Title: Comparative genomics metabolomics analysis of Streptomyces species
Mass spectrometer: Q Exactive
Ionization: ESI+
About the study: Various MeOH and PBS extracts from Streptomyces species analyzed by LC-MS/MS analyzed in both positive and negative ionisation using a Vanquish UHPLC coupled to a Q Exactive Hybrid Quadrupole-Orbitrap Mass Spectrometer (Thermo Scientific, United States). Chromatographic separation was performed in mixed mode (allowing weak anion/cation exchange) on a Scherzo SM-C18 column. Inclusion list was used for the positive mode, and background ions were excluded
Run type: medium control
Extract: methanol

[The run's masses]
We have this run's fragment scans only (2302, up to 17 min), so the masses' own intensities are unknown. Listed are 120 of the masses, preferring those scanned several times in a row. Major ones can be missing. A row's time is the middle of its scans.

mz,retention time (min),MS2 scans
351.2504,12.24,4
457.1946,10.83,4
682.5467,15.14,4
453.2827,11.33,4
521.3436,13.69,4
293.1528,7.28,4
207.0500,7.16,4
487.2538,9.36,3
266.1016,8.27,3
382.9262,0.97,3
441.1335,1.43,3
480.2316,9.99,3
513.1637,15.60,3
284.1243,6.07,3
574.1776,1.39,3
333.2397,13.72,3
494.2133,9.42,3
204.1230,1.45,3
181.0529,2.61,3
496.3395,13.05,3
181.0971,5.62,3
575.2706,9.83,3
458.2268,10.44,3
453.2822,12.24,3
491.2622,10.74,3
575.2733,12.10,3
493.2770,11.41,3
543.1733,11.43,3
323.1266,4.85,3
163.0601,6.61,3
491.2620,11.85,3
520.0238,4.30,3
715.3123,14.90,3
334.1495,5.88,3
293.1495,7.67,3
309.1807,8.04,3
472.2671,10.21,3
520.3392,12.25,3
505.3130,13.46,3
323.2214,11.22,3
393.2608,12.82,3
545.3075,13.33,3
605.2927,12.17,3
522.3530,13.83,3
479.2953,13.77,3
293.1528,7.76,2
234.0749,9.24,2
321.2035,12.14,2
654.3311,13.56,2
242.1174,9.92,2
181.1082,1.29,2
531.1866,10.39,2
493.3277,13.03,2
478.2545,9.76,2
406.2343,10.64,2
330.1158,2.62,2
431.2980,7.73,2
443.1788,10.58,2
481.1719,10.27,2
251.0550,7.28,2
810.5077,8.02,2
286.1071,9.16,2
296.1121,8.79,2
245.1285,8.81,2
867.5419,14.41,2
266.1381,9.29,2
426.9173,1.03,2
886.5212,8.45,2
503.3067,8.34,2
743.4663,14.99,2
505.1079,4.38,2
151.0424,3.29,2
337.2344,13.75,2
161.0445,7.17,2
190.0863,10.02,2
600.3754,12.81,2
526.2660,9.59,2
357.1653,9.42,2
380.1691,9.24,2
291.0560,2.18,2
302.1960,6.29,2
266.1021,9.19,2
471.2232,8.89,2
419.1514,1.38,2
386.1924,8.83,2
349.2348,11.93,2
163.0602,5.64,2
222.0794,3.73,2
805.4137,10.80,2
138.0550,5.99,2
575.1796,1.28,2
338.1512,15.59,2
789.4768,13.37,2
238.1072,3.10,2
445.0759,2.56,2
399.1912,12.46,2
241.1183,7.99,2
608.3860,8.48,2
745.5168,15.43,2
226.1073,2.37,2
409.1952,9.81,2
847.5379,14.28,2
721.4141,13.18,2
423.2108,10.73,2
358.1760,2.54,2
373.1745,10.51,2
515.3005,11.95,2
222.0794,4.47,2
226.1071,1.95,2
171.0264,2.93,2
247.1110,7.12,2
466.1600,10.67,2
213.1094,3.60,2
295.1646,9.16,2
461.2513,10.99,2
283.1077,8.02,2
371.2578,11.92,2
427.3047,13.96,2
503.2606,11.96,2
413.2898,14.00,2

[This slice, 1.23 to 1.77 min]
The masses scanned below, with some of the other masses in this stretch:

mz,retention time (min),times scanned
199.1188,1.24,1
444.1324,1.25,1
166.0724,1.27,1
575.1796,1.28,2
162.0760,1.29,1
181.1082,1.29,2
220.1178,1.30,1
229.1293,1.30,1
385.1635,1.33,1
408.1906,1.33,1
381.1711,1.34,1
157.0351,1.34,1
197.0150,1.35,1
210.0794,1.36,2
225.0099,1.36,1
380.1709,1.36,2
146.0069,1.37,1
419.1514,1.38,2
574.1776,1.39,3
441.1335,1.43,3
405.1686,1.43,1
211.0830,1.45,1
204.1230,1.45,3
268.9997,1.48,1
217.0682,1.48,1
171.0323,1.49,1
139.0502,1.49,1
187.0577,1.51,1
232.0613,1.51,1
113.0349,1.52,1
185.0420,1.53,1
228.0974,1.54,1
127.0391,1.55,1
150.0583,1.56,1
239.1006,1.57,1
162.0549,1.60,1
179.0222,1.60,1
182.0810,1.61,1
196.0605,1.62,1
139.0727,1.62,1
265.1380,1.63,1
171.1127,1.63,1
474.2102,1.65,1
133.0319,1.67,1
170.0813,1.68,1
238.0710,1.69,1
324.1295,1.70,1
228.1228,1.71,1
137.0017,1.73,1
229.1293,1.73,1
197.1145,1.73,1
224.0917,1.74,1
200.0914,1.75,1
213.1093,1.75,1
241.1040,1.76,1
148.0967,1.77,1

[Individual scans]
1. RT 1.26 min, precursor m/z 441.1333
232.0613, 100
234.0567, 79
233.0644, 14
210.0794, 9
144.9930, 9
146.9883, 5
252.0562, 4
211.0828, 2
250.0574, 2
Tentative composition C14H30N2NaO8S2+. Confidence 0.86. Likely class: Oxazinanes.
Peak assignments: 144.9930 C3H6NaO3S+ | 210.0794 C7H16NO4S+

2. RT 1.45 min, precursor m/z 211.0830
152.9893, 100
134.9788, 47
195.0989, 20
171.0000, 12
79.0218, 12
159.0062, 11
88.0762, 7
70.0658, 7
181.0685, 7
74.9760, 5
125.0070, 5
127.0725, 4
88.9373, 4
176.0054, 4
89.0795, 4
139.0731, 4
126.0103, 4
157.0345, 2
Tentative composition C7H16NO4S+. The selected precursor is its M+1 isotope peak.

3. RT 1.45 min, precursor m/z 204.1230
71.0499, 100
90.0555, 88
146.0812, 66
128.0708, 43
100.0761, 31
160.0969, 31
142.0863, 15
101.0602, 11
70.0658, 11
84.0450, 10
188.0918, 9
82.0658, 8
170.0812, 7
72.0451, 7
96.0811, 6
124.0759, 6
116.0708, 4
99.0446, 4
Composition C9H18NO4+; not identified further. Confidence 1.00.
Peak assignments: 70.0658 C4H8N+ (loss of C5H10O4) | 71.0499 C4H7O+ (loss of C5H11NO3) | 72.0451 C3H6NO+ (loss of C6H12O3) | 82.0658 C5H8N+ (loss of C4H10O4) | 84.0450 C4H6NO+ (loss of C5H12O3) | 90.0555 C3H8NO2+ (loss of C6H10O2) | 96.0811 C6H10N+ (loss of C3H8O4) | 99.0446 C5H7O2+ (loss of C4H11NO2) | 100.0761 C5H10NO+ (loss of C4H8O3) | 101.0602 C5H9O2+ (loss of C4H9NO2) | 116.0708 C5H10NO2+ (loss of C4H8O2) | 124.0759 C7H10NO+ | 128.0708 C6H10NO2+ (loss of C3H8O2) | 142.0863 C7H12NO2+ (loss of C2H6O2) | 146.0812 C6H12NO3+ (loss of C3H6O) | 160.0969 C7H14NO3+ (loss of C2H4O) | 170.0812 C8H12NO3+ | 188.0918 C8H14NO4+ (loss of CH4)

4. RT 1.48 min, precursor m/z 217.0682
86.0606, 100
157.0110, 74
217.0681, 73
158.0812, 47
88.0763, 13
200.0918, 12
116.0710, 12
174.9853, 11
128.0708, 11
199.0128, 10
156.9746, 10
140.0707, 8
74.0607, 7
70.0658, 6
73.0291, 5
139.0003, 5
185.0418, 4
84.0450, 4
Tentative composition C7H14NaO6+. This spectrum alone may not be enough to confirm it. Some main peaks are unassigned, so the spectrum may be mixed.

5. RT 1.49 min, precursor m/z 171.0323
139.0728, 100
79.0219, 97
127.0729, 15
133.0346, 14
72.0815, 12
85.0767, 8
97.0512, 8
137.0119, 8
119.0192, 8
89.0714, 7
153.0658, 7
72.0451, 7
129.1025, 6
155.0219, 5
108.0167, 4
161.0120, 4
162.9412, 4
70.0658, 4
Small ions: 97.0512 C3H5N4+.

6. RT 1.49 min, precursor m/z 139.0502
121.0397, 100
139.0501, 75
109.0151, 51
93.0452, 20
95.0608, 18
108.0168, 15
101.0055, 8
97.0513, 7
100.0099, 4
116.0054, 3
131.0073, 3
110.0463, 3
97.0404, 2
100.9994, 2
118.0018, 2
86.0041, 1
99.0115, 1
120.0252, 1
C6H7N2O2+; most likely C6H6N2O2 as [M+H]+. No structure assigned. Confidence 0.96.
Peak assignments: 93.0452 C5H5N2+ (loss of CH2O2) | 95.0608 C5H7N2+ (loss of CO2) | 109.0151 C5H3NO2+• | 121.0397 C6H5N2O+ (loss of H2O) | 139.0501 C6H7N2O2+ (precursor)
Ranked candidates for C6H6N2O2 [M+H]+: Urocanic acid, O=C(O)C=Cc1cnc[nH]1 43% | 2-aminonicotinic acid, Nc1ncccc1C(=O)O 11% | 4-aminonicotinic acid, Nc1ccncc1C(=O)O 4% | something else 42%

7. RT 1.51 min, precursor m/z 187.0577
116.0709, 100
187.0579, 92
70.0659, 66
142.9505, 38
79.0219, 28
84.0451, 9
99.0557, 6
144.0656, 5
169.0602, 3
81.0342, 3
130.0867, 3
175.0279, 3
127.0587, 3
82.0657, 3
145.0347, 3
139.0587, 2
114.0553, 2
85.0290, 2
Not annotated.

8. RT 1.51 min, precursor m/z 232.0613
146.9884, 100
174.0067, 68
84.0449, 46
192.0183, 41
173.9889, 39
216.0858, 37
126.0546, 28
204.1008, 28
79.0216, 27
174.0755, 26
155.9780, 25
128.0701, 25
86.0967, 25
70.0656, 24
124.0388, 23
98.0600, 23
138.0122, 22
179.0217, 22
[M+Na]+ of C7H15NO4S: 3[N-Morpholino]propane sulfonic acid, O=S(=O)(O)CCCN1CCOCC1. A better scan would help confirm this. Confidence 0.90.
Peak assignments: 70.0656 C4H8N+ (loss of C3H7NaO4S) | 79.0216 C2H7OS+ (loss of C5H8NNaO3) | 84.0449 C4H6NO+ | 86.0967 C5H12N+ (loss of C2H3NaO4S) | 98.0600 C5H8NO+ | 124.0388 C6H6NO2+ | 126.0546 C6H8NO2+ | 128.0701 C6H10NO2+ | 174.0755 C7H12NO4+
Ranked candidates for C7H15NO4S [M+Na]+: 3[N-Morpholino]propane sulfonic acid, O=S(=O)(O)CCCN1CCOCC1 90% | something else 10%

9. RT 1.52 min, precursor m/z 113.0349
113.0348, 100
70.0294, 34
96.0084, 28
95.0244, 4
[M+H]+ of C4H4N2O2, probably Uracil, O=c1cc[nH]c(=O)[nH]1. Confidence 0.80. Likely class: Diazines.
Peak assignments: 70.0294 C3H4NO+ (loss of HNCO) | 95.0244 C4H3N2O+ (loss of H2O) | 96.0084 C4H2NO2+ (loss of NH3) | 113.0348 C4H5N2O2+ (precursor)
Ranked candidates for C4H4N2O2 [M+H]+: Uracil, O=c1cc[nH]c(=O)[nH]1 80% | something else 20%

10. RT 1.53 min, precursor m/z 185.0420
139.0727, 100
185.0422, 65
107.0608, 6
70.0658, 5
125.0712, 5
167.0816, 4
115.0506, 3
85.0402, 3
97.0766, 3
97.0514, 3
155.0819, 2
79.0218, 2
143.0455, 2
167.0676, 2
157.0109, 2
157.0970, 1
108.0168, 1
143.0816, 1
Tentative composition C6H10NaO5+. This ion alone may not settle the call.

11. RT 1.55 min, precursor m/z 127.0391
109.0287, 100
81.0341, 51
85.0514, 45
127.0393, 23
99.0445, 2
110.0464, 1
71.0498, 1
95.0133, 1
Composition C6H7O3+; not identified further. Confidence 1.00. Likely class: Phenols.
Peak assignments: 81.0341 C5H5O+ (loss of CH2O2) | 109.0287 C6H5O2+ (loss of H2O) | 127.0393 C6H7O3+ (precursor)

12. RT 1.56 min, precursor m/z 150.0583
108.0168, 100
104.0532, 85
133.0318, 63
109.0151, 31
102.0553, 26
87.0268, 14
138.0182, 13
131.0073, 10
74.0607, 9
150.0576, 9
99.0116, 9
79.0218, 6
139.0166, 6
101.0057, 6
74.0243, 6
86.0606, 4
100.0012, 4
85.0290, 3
Composition C5H12NO2S+; not identified further. Confidence 1.00. Likely class: Carboxylic acids and derivatives.
Peak assignments: 74.0243 C2H4NO2+ (loss of C3H8S) | 74.0607 C3H8NO+ (loss of C2H4OS) | 79.0218 C2H7OS+ (loss of C3H5NO) | 87.0268 C4H7S+ (loss of CH5NO2) | 101.0057 C4H5OS+ | 102.0553 C4H8NO2+ (loss of CH4S) | 104.0532 C4H10NS+ (loss of CH2O2) | 133.0318 C5H9O2S+ (loss of NH3) | 150.0576 C5H12NO2S+ (precursor)

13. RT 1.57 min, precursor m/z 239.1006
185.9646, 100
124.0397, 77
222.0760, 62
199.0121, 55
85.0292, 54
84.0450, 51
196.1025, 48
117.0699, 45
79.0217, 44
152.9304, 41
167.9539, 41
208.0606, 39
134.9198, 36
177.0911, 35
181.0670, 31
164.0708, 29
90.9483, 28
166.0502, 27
Tentative composition C9H16N2NaO4+. A better scan would help confirm this. Some main peaks are unassigned, so the spectrum may be mixed.

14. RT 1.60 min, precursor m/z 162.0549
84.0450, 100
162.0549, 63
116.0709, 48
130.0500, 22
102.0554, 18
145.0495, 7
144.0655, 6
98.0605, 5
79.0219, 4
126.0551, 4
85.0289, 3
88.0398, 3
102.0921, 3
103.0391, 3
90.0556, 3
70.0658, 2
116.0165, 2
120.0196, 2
Composition C9H8NO2+; not identified further.

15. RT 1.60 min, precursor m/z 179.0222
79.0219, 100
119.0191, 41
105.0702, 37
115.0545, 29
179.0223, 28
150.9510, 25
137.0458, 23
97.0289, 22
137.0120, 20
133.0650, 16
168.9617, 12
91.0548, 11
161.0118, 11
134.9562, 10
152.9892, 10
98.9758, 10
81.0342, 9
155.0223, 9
Mass differences fit H2O to 161.0118, C2H2O to 137.0120. Small ions: 97.0289 C5H5O2+.

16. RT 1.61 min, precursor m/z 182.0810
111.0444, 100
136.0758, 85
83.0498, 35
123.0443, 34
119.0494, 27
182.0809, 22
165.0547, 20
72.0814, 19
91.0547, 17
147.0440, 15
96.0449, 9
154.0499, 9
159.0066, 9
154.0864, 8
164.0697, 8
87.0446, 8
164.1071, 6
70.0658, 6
Composition C9H12NO3+; not identified further. Confidence 1.00.
Peak assignments: 70.0658 C4H8N+ (loss of C5H4O3) | 83.0498 C5H7O+ (loss of C4H5NO2) | 87.0446 C4H7O2+ (loss of C5H5NO) | 91.0547 C7H7+ (loss of C2H5NO3) | 96.0449 C5H6NO+ (loss of C4H6O2) | 111.0444 C6H7O2+ (loss of C3H5NO) | 119.0494 C8H7O+ (loss of CH5NO2) | 123.0443 C7H7O2+ (loss of C2H5NO) | 136.0758 C8H10NO+ (loss of CH2O2) | 147.0440 C9H7O2+ (loss of H2O + NH3) | 154.0499 C7H8NO3+ (loss of C2H4) | 154.0864 C8H12NO2+ (loss of CO) | 165.0547 C9H9O3+ (loss of NH3) | 182.0809 C9H12NO3+ (precursor)

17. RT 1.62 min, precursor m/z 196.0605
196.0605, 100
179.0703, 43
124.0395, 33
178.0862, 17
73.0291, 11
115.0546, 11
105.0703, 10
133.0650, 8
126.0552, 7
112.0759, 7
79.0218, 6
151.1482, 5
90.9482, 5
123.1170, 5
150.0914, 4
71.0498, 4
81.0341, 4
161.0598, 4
Tentative composition C9H10NO4+.

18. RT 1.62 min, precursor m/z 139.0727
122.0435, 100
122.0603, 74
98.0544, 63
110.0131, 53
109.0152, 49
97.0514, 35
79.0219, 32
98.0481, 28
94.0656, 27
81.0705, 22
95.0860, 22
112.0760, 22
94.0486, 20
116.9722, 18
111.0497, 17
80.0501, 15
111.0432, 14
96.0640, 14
Tentative composition C4H7N6+. Possibly formed in the source. Some main peaks are unassigned, so the spectrum may be mixed.

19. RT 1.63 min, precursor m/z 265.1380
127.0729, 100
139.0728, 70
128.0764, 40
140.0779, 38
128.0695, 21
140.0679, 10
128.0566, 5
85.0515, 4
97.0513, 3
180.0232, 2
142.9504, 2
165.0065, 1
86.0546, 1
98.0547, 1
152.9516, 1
[M+H]+ of C7H12N12; best candidate, uncertain: Nc1nc(N)nc(NCNc2nc(N)nc(N)n2)n1. Confidence 0.62.
Ranked candidates for C7H12N12 [M+H]+: Nc1nc(N)nc(NCNc2nc(N)nc(N)n2)n1 62% | something else 38%

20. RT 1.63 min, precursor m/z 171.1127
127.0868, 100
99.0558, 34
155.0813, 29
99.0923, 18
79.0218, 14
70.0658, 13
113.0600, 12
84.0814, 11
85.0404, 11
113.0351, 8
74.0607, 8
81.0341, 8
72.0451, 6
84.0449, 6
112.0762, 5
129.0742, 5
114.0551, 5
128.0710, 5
Composition C8H15N2O2+; not identified further. Confidence 0.98.
Peak assignments: 70.0658 C4H8N+ (loss of C4H7NO2) | 72.0451 C3H6NO+ (loss of C5H9NO) | 74.0607 C3H8NO+ (loss of C5H7NO) | 81.0341 C5H5O+ (loss of C3H10N2O) | 84.0449 C4H6NO+ (loss of C4H9NO) | 84.0814 C5H10N+ (loss of C3H5NO2) | 85.0404 C3H5N2O+ (loss of C5H10O) | 99.0558 C4H7N2O+ (loss of C4H8O) | 99.0923 C5H11N2+ (loss of C3H4O2) | 112.0762 C6H10NO+ (loss of C2H5NO) | 113.0351 C4H5N2O2+ (loss of C4H10) | 113.0600 C6H9O2+ (loss of C2H6N2) | 114.0551 C5H8NO2+ (loss of C3H7N) | 127.0868 C6H11N2O+ (loss of C2H4O) | 128.0710 C6H10NO2+ (loss of C2H5N) | 155.0813 C7H11N2O2+ (loss of CH4)

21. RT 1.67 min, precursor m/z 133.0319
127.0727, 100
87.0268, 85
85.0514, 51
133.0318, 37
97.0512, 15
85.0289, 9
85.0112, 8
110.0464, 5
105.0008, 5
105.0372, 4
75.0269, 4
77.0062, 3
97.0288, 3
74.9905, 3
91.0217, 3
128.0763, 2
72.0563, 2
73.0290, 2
C5H9O2S+; most likely C5H8O2S as [M+H]+. No structure assigned. Some main peaks are unassigned, so the spectrum may be mixed.

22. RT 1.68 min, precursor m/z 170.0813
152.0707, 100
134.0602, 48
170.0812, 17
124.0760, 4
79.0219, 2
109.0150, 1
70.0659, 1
Composition C8H12NO3+; not identified further. Confidence 1.00. Likely class: Pyridines and derivatives.
Peak assignments: 124.0760 C7H10NO+ (loss of CH2O2) | 134.0602 C8H8NO+ (loss of 2 H2O) | 152.0707 C8H10NO2+ (loss of H2O) | 170.0812 C8H12NO3+ (precursor)

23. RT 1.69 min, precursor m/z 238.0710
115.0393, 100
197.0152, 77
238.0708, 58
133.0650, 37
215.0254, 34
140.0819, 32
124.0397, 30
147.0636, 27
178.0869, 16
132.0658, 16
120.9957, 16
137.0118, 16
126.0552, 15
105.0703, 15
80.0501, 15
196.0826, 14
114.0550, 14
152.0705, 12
Tentative composition C11H12NO5+. Confidence 0.68.
Peak assignments: 80.0501 C5H6N+ (loss of C6H6O5) | 105.0703 C8H9+ (loss of C3H3NO5) | 114.0550 C5H8NO2+ (loss of C6H4O3) | 115.0393 C5H7O3+ (loss of C6H5NO2) | 124.0397 C6H6NO2+ (loss of C5H6O3) | 126.0552 C6H8NO2+ (loss of C5H4O3) | 133.0650 C9H9O+ (loss of C2H3NO4) | 152.0705 C8H10NO2+ (loss of C3H2O3) | 238.0708 C11H12NO5+ (precursor)

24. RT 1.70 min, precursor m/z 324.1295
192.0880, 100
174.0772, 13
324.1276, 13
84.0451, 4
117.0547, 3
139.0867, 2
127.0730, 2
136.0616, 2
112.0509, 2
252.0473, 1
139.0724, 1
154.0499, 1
Tentative composition C13H18N5O5+. A better scan would help confirm this. Confidence 0.71.
Peak assignments: 84.0451 C4H6NO+ | 192.0880 C8H10N5O+ (loss of C5H8O4) | 324.1276 C13H18N5O5+ (precursor)

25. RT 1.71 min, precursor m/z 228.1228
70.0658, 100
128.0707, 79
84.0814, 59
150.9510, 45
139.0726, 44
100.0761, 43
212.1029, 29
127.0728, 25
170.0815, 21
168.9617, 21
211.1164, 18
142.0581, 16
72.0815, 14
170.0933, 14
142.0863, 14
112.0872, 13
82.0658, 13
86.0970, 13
C11H18NO4+; most likely C11H17NO4 as [M+H]+. No structure assigned. Confidence 0.84.
Peak assignments: 70.0658 C4H8N+ (loss of C7H10O4) | 72.0815 C4H10N+ (loss of C7H8O4) | 82.0658 C5H8N+ (loss of C6H10O4) | 84.0814 C5H10N+ (loss of C6H8O4) | 86.0970 C5H12N+ (loss of C6H6O4) | 100.0761 C5H10NO+ (loss of C6H8O3) | 128.0707 C6H10NO2+ (loss of C5H8O2) | 142.0863 C7H12NO2+ (loss of C4H6O2) | 170.0815 C8H12NO3+ (loss of C3H6O)

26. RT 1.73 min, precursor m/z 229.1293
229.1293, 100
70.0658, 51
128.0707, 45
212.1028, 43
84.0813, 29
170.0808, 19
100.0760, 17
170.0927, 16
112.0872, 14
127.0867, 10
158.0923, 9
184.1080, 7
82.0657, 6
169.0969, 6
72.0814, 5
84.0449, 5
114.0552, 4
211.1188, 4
C9H17N4O3+; most likely C9H16N4O3 as [M+H]+. No structure assigned. Confidence 0.77. Likely class: Carboxylic acids and derivatives.
Peak assignments: 70.0658 C4H8N+ (loss of C5H9N3O3) | 72.0814 C4H10N+ (loss of C5H7N3O3) | 82.0657 C5H8N+ (loss of C4H9N3O3) | 84.0449 C4H6NO+ (loss of C5H11N3O2) | 84.0813 C5H10N+ (loss of C4H7N3O3) | 100.0760 C5H10NO+ (loss of C4H7N3O2) | 112.0872 C5H10N3+ (loss of C4H7NO3) | 114.0552 C5H8NO2+ (loss of C4H9N3O) | 127.0867 C6H11N2O+ (loss of C3H6N2O2) | 128.0707 C6H10NO2+ (loss of C3H7N3O) | 158.0923 C6H12N3O2+ (loss of C3H5NO) | 169.0969 C8H13N2O2+ (loss of CH4N2O) | 170.0808 C8H12NO3+ (loss of CH5N3) | 170.0927 C7H12N3O2+ (loss of C2H5NO) | 184.1080 C8H14N3O2+ (loss of CH3NO) | 211.1188 C9H15N4O2+ (loss of H2O) | 212.1028 C9H14N3O3+ (loss of NH3) | 229.1293 C9H17N4O3+ (precursor)

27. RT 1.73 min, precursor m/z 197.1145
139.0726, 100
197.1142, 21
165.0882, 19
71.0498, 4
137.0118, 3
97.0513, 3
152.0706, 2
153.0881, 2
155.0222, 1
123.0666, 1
Mass differences fit CH4O to 165.0882.

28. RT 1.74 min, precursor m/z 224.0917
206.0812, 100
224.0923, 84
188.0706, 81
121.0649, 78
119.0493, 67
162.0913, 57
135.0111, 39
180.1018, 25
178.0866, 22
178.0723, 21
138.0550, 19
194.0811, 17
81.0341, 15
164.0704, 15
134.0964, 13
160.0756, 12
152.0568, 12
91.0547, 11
Composition C11H14NO4+; not identified further. Confidence 1.00.
Peak assignments: 81.0341 C5H5O+ (loss of C6H9NO3) | 91.0547 C7H7+ (loss of C4H7NO4) | 119.0493 C8H7O+ (loss of C3H7NO3) | 121.0649 C8H9O+ (loss of C3H5NO3) | 134.0964 C9H12N+ (loss of C2H2O4) | 138.0550 C7H8NO2+ (loss of C4H6O2) | 160.0756 C10H10NO+ (loss of CH2O2 + H2O) | 162.0913 C10H12NO+ (loss of CH2O3) | 164.0704 C9H10NO2+ (loss of C2H4O2) | 178.0866 C10H12NO2+ (loss of CH2O2) | 180.1018 C10H14NO2+ (loss of CO2) | 188.0706 C11H10NO2+ (loss of 2 H2O) | 194.0811 C10H12NO3+ (loss of CH2O) | 206.0812 C11H12NO3+ (loss of H2O) | 224.0923 C11H14NO4+ (precursor)

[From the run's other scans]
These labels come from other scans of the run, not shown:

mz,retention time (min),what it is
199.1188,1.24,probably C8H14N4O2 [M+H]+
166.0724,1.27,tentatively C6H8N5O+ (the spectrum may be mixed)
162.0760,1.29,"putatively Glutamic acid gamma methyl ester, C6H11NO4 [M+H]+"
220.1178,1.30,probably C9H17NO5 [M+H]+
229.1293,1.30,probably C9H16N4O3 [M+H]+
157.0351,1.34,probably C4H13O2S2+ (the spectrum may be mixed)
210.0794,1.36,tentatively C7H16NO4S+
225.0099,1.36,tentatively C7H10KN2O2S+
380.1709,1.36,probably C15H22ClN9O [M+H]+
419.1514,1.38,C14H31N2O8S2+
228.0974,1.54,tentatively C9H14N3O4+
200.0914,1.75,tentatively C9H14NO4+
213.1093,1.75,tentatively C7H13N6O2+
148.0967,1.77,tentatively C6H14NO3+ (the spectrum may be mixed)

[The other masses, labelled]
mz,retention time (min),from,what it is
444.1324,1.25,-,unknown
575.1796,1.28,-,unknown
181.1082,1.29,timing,probably [M+H-H2O]+ of the molecule that gives 199.1188 (C8H14N4O2)
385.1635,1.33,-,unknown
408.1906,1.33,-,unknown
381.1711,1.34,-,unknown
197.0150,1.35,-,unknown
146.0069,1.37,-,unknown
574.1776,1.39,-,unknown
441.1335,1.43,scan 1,tentatively C14H30N2NaO8S2+
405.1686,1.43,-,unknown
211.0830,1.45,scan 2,perhaps an isotope peak of C7H16NO4S+
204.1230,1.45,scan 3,C9H18NO4+
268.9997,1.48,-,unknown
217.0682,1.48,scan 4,tentatively C7H14NaO6+ (the spectrum may be mixed)
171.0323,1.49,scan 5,unknown
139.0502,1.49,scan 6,probably C6H6N2O2 [M+H]+
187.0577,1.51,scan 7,unknown
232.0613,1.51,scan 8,"likely 3[N-Morpholino]propane sulfonic acid, C7H15NO4S [M+Na]+, usually a lab contaminant"
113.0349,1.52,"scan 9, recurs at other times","likely Uracil, C4H4N2O2 [M+H]+ (perhaps background, or a peak's tail)"
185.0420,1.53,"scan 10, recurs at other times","tentatively C6H10NaO5+ (perhaps background, or a peak's tail)"
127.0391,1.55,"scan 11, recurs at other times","C6H7O3+ (perhaps background, or a peak's tail)"
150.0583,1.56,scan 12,C5H12NO2S+
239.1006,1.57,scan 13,tentatively C9H16N2NaO4+ (the spectrum may be mixed)
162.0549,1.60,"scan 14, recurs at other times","probably C9H8NO2+ (perhaps background, or a peak's tail)"
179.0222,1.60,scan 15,unknown
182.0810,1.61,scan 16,C9H12NO3+
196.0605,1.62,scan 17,tentatively C9H10NO4+
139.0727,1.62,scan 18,tentatively C4H7N6+ (the spectrum may be mixed)
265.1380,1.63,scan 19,"tentatively Nc1nc(N)nc(NCNc2nc(N)nc(N)n2)n1, C7H12N12 [M+H]+, usually a lab contaminant"
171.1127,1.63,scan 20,C8H15N2O2+
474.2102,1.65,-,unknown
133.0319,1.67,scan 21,probably C5H8O2S [M+H]+ (the spectrum may be mixed)
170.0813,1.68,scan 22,C8H12NO3+
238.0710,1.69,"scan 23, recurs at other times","tentatively C11H12NO5+ (perhaps background, or a peak's tail)"
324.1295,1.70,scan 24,tentatively C13H18N5O5+
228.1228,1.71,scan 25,probably C11H17NO4 [M+H]+
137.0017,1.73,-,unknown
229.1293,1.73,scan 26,probably C9H16N4O3 [M+H]+
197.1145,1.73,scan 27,unknown
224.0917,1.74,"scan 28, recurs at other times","C11H14NO4+ (perhaps background, or a peak's tail)"
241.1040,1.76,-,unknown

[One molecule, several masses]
- At 1.24 min, 2 masses probably come from one molecule, C8H14N4O2: 199.1188 [M+H]+ and 181.1082 [M+H-H2O]+.